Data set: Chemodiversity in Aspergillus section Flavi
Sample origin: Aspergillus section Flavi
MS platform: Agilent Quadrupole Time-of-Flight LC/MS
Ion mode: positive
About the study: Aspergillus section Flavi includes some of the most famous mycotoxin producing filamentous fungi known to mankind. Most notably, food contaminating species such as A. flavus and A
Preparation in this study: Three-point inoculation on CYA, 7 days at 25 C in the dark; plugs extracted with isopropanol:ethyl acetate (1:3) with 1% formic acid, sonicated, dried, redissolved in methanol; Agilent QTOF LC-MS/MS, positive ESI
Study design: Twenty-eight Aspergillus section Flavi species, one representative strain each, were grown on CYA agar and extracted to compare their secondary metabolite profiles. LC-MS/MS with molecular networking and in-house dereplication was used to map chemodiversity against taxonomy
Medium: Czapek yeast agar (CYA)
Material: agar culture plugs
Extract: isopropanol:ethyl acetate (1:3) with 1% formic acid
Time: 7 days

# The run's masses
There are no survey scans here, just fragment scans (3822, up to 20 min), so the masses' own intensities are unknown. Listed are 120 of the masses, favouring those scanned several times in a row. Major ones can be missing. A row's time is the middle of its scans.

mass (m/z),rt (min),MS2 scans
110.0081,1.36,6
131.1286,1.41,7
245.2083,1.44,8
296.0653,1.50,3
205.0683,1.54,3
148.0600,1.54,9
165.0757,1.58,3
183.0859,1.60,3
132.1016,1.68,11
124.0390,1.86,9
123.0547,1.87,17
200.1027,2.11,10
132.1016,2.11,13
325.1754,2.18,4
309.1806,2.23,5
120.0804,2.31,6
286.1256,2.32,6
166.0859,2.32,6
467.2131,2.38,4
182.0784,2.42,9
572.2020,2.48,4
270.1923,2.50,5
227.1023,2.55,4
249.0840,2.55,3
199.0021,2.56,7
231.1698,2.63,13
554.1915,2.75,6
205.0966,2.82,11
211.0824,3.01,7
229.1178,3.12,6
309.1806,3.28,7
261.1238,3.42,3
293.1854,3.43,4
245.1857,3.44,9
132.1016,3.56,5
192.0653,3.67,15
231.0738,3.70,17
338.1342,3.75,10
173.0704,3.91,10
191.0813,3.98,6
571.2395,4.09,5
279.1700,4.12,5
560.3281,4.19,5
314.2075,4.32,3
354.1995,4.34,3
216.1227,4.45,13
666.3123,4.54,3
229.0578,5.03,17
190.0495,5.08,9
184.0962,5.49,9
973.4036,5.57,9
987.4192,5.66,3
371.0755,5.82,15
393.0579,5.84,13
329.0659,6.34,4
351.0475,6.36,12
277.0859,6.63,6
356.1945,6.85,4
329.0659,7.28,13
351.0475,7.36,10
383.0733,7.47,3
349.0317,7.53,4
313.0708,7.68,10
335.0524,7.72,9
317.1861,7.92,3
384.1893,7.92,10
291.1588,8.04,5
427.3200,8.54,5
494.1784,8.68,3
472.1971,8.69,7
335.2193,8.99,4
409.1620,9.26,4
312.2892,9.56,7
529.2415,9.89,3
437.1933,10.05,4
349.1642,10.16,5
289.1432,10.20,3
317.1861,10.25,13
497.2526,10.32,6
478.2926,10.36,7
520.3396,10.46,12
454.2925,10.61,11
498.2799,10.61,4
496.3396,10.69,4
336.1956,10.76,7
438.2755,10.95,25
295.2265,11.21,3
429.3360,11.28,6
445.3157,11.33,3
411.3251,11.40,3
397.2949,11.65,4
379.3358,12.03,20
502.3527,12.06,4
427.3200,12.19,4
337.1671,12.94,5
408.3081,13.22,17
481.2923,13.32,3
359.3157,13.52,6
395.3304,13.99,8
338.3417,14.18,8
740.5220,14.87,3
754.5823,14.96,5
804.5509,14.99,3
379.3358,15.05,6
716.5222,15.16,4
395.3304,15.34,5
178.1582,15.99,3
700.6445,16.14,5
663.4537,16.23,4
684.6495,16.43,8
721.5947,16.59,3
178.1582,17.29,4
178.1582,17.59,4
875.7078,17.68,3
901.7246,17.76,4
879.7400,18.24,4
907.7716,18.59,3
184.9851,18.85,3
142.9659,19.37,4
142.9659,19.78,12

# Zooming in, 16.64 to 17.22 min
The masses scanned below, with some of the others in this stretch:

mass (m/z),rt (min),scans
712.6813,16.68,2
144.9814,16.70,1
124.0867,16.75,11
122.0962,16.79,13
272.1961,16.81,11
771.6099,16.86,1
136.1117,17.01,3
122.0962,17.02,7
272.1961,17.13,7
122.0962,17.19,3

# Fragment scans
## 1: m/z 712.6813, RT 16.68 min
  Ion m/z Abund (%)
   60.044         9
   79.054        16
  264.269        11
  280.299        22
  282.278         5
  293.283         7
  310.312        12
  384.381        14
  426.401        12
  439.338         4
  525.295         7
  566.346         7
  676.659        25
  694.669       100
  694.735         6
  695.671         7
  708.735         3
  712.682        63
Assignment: C44H90NO5+; most likely C44H89NO5 as [M+H]+. No structure assigned. Likely class: Sphingolipids.
Peak assignments:
  60.044 C2H6NO+
  79.054 C6H7+
  264.269 C18H34N+
  280.299 C19H38N+
  282.278 C18H36NO+
  293.283 C20H37O+
  384.381 C24H50NO2+
  676.659 C44H86NO3+ loss of 2 H2O
  694.669 C44H88NO4+ loss of H2O
  712.682 C44H90NO5+ precursor

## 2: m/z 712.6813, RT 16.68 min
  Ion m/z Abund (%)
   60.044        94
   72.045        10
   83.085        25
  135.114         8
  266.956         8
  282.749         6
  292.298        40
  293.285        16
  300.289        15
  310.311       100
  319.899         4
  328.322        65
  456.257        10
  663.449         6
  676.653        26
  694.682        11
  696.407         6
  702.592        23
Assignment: Likely the lipid Cer 44:0;O4 (C44H89NO5, [M+H]+).
Peak assignments:
  60.044 C2H6NO+
  72.045 C3H6NO+
  83.085 C6H11+
  293.285 C20H37O+
  300.289 C18H38NO2+
  310.311 C20H40NO+
  328.322 C20H42NO2+

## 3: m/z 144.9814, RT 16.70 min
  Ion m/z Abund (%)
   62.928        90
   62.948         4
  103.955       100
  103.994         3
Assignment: Ion formula C2H7ClO3P+; adduct and structure open. Some main peaks are unassigned, so the spectrum may be mixed.

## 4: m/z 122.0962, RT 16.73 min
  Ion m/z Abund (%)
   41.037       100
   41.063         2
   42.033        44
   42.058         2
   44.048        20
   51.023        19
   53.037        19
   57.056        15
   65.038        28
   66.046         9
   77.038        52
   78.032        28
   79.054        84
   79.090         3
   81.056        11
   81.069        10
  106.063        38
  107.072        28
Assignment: C8H12N+; most likely C8H11N as [M+H]+. No structure assigned.
Peak assignments:
  42.033 C2H4N+ loss of C6H8
  51.023 C4H3+ loss of C4H9N
  65.038 C5H5+ loss of C3H7N
  77.038 C6H5+ loss of C2H7N
  79.054 C6H7+ loss of C2H5N
  81.069 C6H9+ loss of C2H3N
  107.072 C7H9N+•
Ranked candidates for C8H11N [M+H]+:
  2,4,6-Trimethylpyridine, Cc1cc(C)nc(C)c1 0.28
  2,3,6-trimethylpyridine, Cc1ccc(C)c(C)n1 0.06
  2,3,5-Trimethylpyridine, Cc1cnc(C)c(C)c1 0.04
  not listed 0.62

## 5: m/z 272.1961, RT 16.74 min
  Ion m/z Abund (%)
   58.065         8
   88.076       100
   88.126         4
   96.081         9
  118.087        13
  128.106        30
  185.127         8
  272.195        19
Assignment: Tentative composition C13H26N3O3+. A better scan would help confirm this.
Peak assignments:
  58.065 C3H8N+
  88.076 C4H10NO+ loss of C9H16N2O2
  96.081 C6H10N+ loss of C7H16N2O3
  128.106 C7H14NO+ loss of C6H12N2O2
  272.195 C13H26N3O3+ precursor

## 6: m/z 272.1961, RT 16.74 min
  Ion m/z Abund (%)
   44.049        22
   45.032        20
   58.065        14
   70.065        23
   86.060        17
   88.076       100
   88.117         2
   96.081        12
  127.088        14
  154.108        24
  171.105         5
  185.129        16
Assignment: Tentative composition C13H26N3O3+. A better scan would help confirm this.
Peak assignments:
  44.049 C2H6N+
  58.065 C3H8N+
  70.065 C4H8N+
  86.060 C4H8NO+ loss of C9H18N2O2
  88.076 C4H10NO+ loss of C9H16N2O2
  96.081 C6H10N+ loss of C7H16N2O3
  185.129 C9H17N2O2+ loss of C4H9NO

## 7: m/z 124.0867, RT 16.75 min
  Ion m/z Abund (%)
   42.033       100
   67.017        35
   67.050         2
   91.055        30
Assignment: C6H10N3+; most likely C6H9N3 as [M+H]+. No structure assigned.
Peak assignments:
  42.033 C2H4N+ loss of C4H6N2
Ranked candidates for C6H9N3 [M+H]+:
  N-ethylidene-N'-(propa-1,2-dienylamino)methanimidamide, C=C=CNN=CN=CC 0.06
  3,3'-Iminobispropanenitrile, N#CCCNCCC#N 0.05
  not listed 0.89

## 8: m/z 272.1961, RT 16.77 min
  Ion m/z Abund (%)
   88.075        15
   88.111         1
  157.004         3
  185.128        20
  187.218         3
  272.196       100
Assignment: Tentative composition C13H26N3O3+. A better scan would help confirm this.
Peak assignments:
  88.075 C4H10NO+ loss of C9H16N2O2
  185.128 C9H17N2O2+ loss of C4H9NO
  272.196 C13H26N3O3+ precursor

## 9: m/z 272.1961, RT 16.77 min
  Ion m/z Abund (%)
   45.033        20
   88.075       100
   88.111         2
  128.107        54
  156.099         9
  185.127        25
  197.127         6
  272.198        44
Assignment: Tentative composition C13H26N3O3+. A better scan would help confirm this.
Peak assignments:
  45.033 C2H5O+
  88.075 C4H10NO+ loss of C9H16N2O2
  128.107 C7H14NO+ loss of C6H12N2O2
  197.127 C10H17N2O2+ loss of C3H9NO
  272.198 C13H26N3O3+ precursor

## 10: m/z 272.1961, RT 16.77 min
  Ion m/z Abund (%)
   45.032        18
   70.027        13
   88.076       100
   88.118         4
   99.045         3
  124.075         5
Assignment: Tentative composition C13H26N3O3+. A better scan would help confirm this.
Peak assignments:
  88.076 C4H10NO+ loss of C9H16N2O2
  124.075 C7H10NO+ loss of C6H16N2O2

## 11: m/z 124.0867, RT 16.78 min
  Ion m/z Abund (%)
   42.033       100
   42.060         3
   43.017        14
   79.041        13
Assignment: Tentative composition C6H10N3+.
Peak assignments:
  42.033 C2H4N+ loss of C4H6N2
  79.041 C5H5N+•
Ranked candidates for C6H9N3 [M+H]+:
  benzene-1,3,5-triamine, Nc1cc(N)cc(N)c1 0.26
  not listed 0.74

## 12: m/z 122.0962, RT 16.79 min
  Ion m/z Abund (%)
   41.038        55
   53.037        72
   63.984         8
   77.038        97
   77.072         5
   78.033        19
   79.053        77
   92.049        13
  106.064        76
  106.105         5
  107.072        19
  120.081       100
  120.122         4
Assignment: Ion formula C8H12N+; adduct and structure open.
Peak assignments:
  41.038 C3H5+ loss of C5H7N
  77.038 C6H5+ loss of C2H7N
  78.033 C5H4N+ loss of C3H8
  79.053 C6H7+ loss of C2H5N
  92.049 C6H6N+ loss of C2H6
  106.064 C7H8N+ loss of CH4
  107.072 C7H9N+•

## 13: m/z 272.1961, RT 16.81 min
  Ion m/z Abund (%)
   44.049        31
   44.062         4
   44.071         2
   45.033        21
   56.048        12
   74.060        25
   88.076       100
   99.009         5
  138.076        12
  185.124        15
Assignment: Tentative composition C13H26N3O3+. A better scan would help confirm this.
Peak assignments:
  44.049 C2H6N+
  45.033 C2H5O+
  74.060 C3H8NO+ loss of C10H18N2O2
  88.076 C4H10NO+ loss of C9H16N2O2

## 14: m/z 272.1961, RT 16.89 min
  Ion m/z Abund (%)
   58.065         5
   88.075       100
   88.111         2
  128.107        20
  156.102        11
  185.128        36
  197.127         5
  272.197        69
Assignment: Tentative composition C13H26N3O3+. A better scan would help confirm this.
Peak assignments:
  58.065 C3H8N+
  88.075 C4H10NO+ loss of C9H16N2O2
  128.107 C7H14NO+ loss of C6H12N2O2
  156.102 C8H14NO2+ loss of C5H12N2O
  185.128 C9H17N2O2+ loss of C4H9NO
  272.197 C13H26N3O3+ precursor

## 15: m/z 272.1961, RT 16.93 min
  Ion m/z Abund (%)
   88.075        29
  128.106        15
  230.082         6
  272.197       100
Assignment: Tentative composition C13H26N3O3+. A better scan would help confirm this.
Peak assignments:
  88.075 C4H10NO+ loss of C9H16N2O2
  128.106 C7H14NO+ loss of C6H12N2O2
  272.197 C13H26N3O3+ precursor

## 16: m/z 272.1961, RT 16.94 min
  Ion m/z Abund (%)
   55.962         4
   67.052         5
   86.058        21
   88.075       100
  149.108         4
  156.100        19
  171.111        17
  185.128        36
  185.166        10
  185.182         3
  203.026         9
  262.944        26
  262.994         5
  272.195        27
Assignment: Tentative composition C13H26N3O3+. A better scan would help confirm this.
Peak assignments:
  88.075 C4H10NO+ loss of C9H16N2O2
  185.128 C9H17N2O2+ loss of C4H9NO
  272.195 C13H26N3O3+ precursor

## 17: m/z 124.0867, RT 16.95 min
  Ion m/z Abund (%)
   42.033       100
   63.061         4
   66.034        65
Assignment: C6H10N3+; most likely C6H9N3 as [M+H]+. No structure assigned.

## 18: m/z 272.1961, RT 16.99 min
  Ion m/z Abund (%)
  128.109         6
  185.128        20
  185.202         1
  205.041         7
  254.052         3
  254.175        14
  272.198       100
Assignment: Tentative composition C13H26N3O3+. A better scan would help confirm this.

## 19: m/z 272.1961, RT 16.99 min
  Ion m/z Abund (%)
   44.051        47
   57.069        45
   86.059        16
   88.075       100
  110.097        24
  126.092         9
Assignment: Tentative composition C13H26N3O3+. A better scan would help confirm this.
Peak assignments:
  57.069 C4H9+
  86.059 C4H8NO+ loss of C9H18N2O2
  88.075 C4H10NO+ loss of C9H16N2O2
  110.097 C7H12N+ loss of C6H14N2O3
  126.092 C7H12NO+ loss of C6H14N2O2

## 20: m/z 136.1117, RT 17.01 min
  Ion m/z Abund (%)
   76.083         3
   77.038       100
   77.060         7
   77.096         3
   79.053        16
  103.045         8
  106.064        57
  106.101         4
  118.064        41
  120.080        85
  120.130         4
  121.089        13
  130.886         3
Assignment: Ion formula C9H14N+; adduct and structure open. A better scan would help confirm this.
Peak assignments:
  77.038 C6H5+ loss of C3H9N
  79.053 C6H7+ loss of C3H7N
  120.080 C8H10N+ loss of CH4
  121.089 C8H11N+•

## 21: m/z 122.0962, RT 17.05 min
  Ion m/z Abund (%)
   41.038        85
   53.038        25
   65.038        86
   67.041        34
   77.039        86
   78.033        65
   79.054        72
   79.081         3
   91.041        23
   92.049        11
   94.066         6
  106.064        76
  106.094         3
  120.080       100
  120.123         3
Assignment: C8H12N+; most likely C8H11N as [M+H]+. No structure assigned. Likely class: Pyridines and derivatives.
Peak assignments:
  41.038 C3H5+ loss of C5H7N
  53.038 C4H5+ loss of C4H7N
  65.038 C5H5+ loss of C3H7N
  77.039 C6H5+ loss of C2H7N
  78.033 C5H4N+ loss of C3H8
  79.054 C6H7+ loss of C2H5N
  92.049 C6H6N+ loss of C2H6
  106.064 C7H8N+ loss of CH4
Ranked candidates for C8H11N [M+H]+:
  2,4,6-Trimethylpyridine, Cc1cc(C)nc(C)c1 0.28
  2,3,6-trimethylpyridine, Cc1ccc(C)c(C)n1 0.06
  2,3,5-Trimethylpyridine, Cc1cnc(C)c(C)c1 0.04
  not listed 0.62

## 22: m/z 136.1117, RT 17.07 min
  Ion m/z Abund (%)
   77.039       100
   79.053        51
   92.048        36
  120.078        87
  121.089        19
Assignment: Ion formula C9H14N+; adduct and structure open. A better scan would help confirm this.

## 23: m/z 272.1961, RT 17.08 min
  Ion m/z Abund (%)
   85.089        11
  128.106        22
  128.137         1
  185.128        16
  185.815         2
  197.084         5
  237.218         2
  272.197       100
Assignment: C13H26N3O3+; most likely C13H25N3O3 as [M+H]+. No structure assigned. A better scan would help confirm this.
Peak assignments:
  128.106 C7H14NO+ loss of C6H12N2O2
  185.128 C9H17N2O2+ loss of C4H9NO
  272.197 C13H26N3O3+ precursor

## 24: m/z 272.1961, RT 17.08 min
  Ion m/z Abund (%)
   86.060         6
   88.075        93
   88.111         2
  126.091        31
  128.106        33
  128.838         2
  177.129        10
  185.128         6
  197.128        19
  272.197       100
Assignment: C13H26N3O3+; most likely C13H25N3O3 as [M+H]+. No structure assigned. A better scan would help confirm this.
Peak assignments:
  86.060 C4H8NO+ loss of C9H18N2O2
  88.075 C4H10NO+ loss of C9H16N2O2
  126.091 C7H12NO+ loss of C6H14N2O2
  128.106 C7H14NO+ loss of C6H12N2O2
  185.128 C9H17N2O2+ loss of C4H9NO
  197.128 C10H17N2O2+ loss of C3H9NO
  272.197 C13H26N3O3+ precursor

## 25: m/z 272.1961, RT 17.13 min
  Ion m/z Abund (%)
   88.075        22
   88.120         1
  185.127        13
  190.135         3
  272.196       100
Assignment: C13H26N3O3+; most likely C13H25N3O3 as [M+H]+. No structure assigned. A better scan would help confirm this.
Peak assignments:
  88.075 C4H10NO+ loss of C9H16N2O2
  185.127 C9H17N2O2+ loss of C4H9NO
  272.196 C13H26N3O3+ precursor

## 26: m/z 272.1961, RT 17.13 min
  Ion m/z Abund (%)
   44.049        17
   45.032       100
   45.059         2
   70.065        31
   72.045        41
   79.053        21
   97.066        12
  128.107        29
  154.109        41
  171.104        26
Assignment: C13H26N3O3+; most likely C13H25N3O3 as [M+H]+. No structure assigned. A better scan would help confirm this.
Peak assignments:
  44.049 C2H6N+
  70.065 C4H8N+
  72.045 C3H6NO+
  79.053 C6H7+ loss of C7H19N3O3
  128.107 C7H14NO+ loss of C6H12N2O2
  171.104 C12H13N+•

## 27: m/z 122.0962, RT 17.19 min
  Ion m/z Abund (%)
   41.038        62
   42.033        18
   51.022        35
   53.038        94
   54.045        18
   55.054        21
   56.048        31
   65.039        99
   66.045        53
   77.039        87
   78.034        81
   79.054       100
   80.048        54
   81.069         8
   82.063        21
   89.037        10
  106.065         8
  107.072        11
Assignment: Ion formula C8H12N+; adduct and structure open. A better scan would help confirm this.
Peak assignments:
  41.038 C3H5+ loss of C5H7N
  53.038 C4H5+ loss of C4H7N
  55.054 C4H7+ loss of C4H5N
  65.039 C5H5+ loss of C3H7N
  77.039 C6H5+ loss of C2H7N
  78.034 C5H4N+ loss of C3H8
  79.054 C6H7+ loss of C2H5N
  80.048 C5H6N+ loss of C3H6
  106.065 C7H8N+ loss of CH4
  107.072 C7H9N+•

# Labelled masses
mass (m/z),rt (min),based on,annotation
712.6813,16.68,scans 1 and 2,"likely Cer 44:0;O4, C44H89NO5 [M+H]+"
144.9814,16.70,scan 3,probably C2H7ClO3P+ (the spectrum may be mixed)
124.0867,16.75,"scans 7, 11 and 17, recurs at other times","probably C6H9N3 [M+H]+ (perhaps background, or a peak's tail)"
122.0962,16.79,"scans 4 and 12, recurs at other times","probably C8H11N [M+H]+ (perhaps background, or a peak's tail)"
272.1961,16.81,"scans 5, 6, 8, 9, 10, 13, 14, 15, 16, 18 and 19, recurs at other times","tentatively C13H26N3O3+ (perhaps background, or a peak's tail)"
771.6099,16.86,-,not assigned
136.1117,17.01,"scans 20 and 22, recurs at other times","probably C9H14N+ (perhaps background, or a peak's tail)"
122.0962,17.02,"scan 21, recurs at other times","probably C8H11N [M+H]+ (perhaps background, or a peak's tail)"
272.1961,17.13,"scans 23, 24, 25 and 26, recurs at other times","probably C13H25N3O3 [M+H]+ (perhaps background, or a peak's tail)"
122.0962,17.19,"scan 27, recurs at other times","probably C8H12N+ (perhaps background, or a peak's tail)"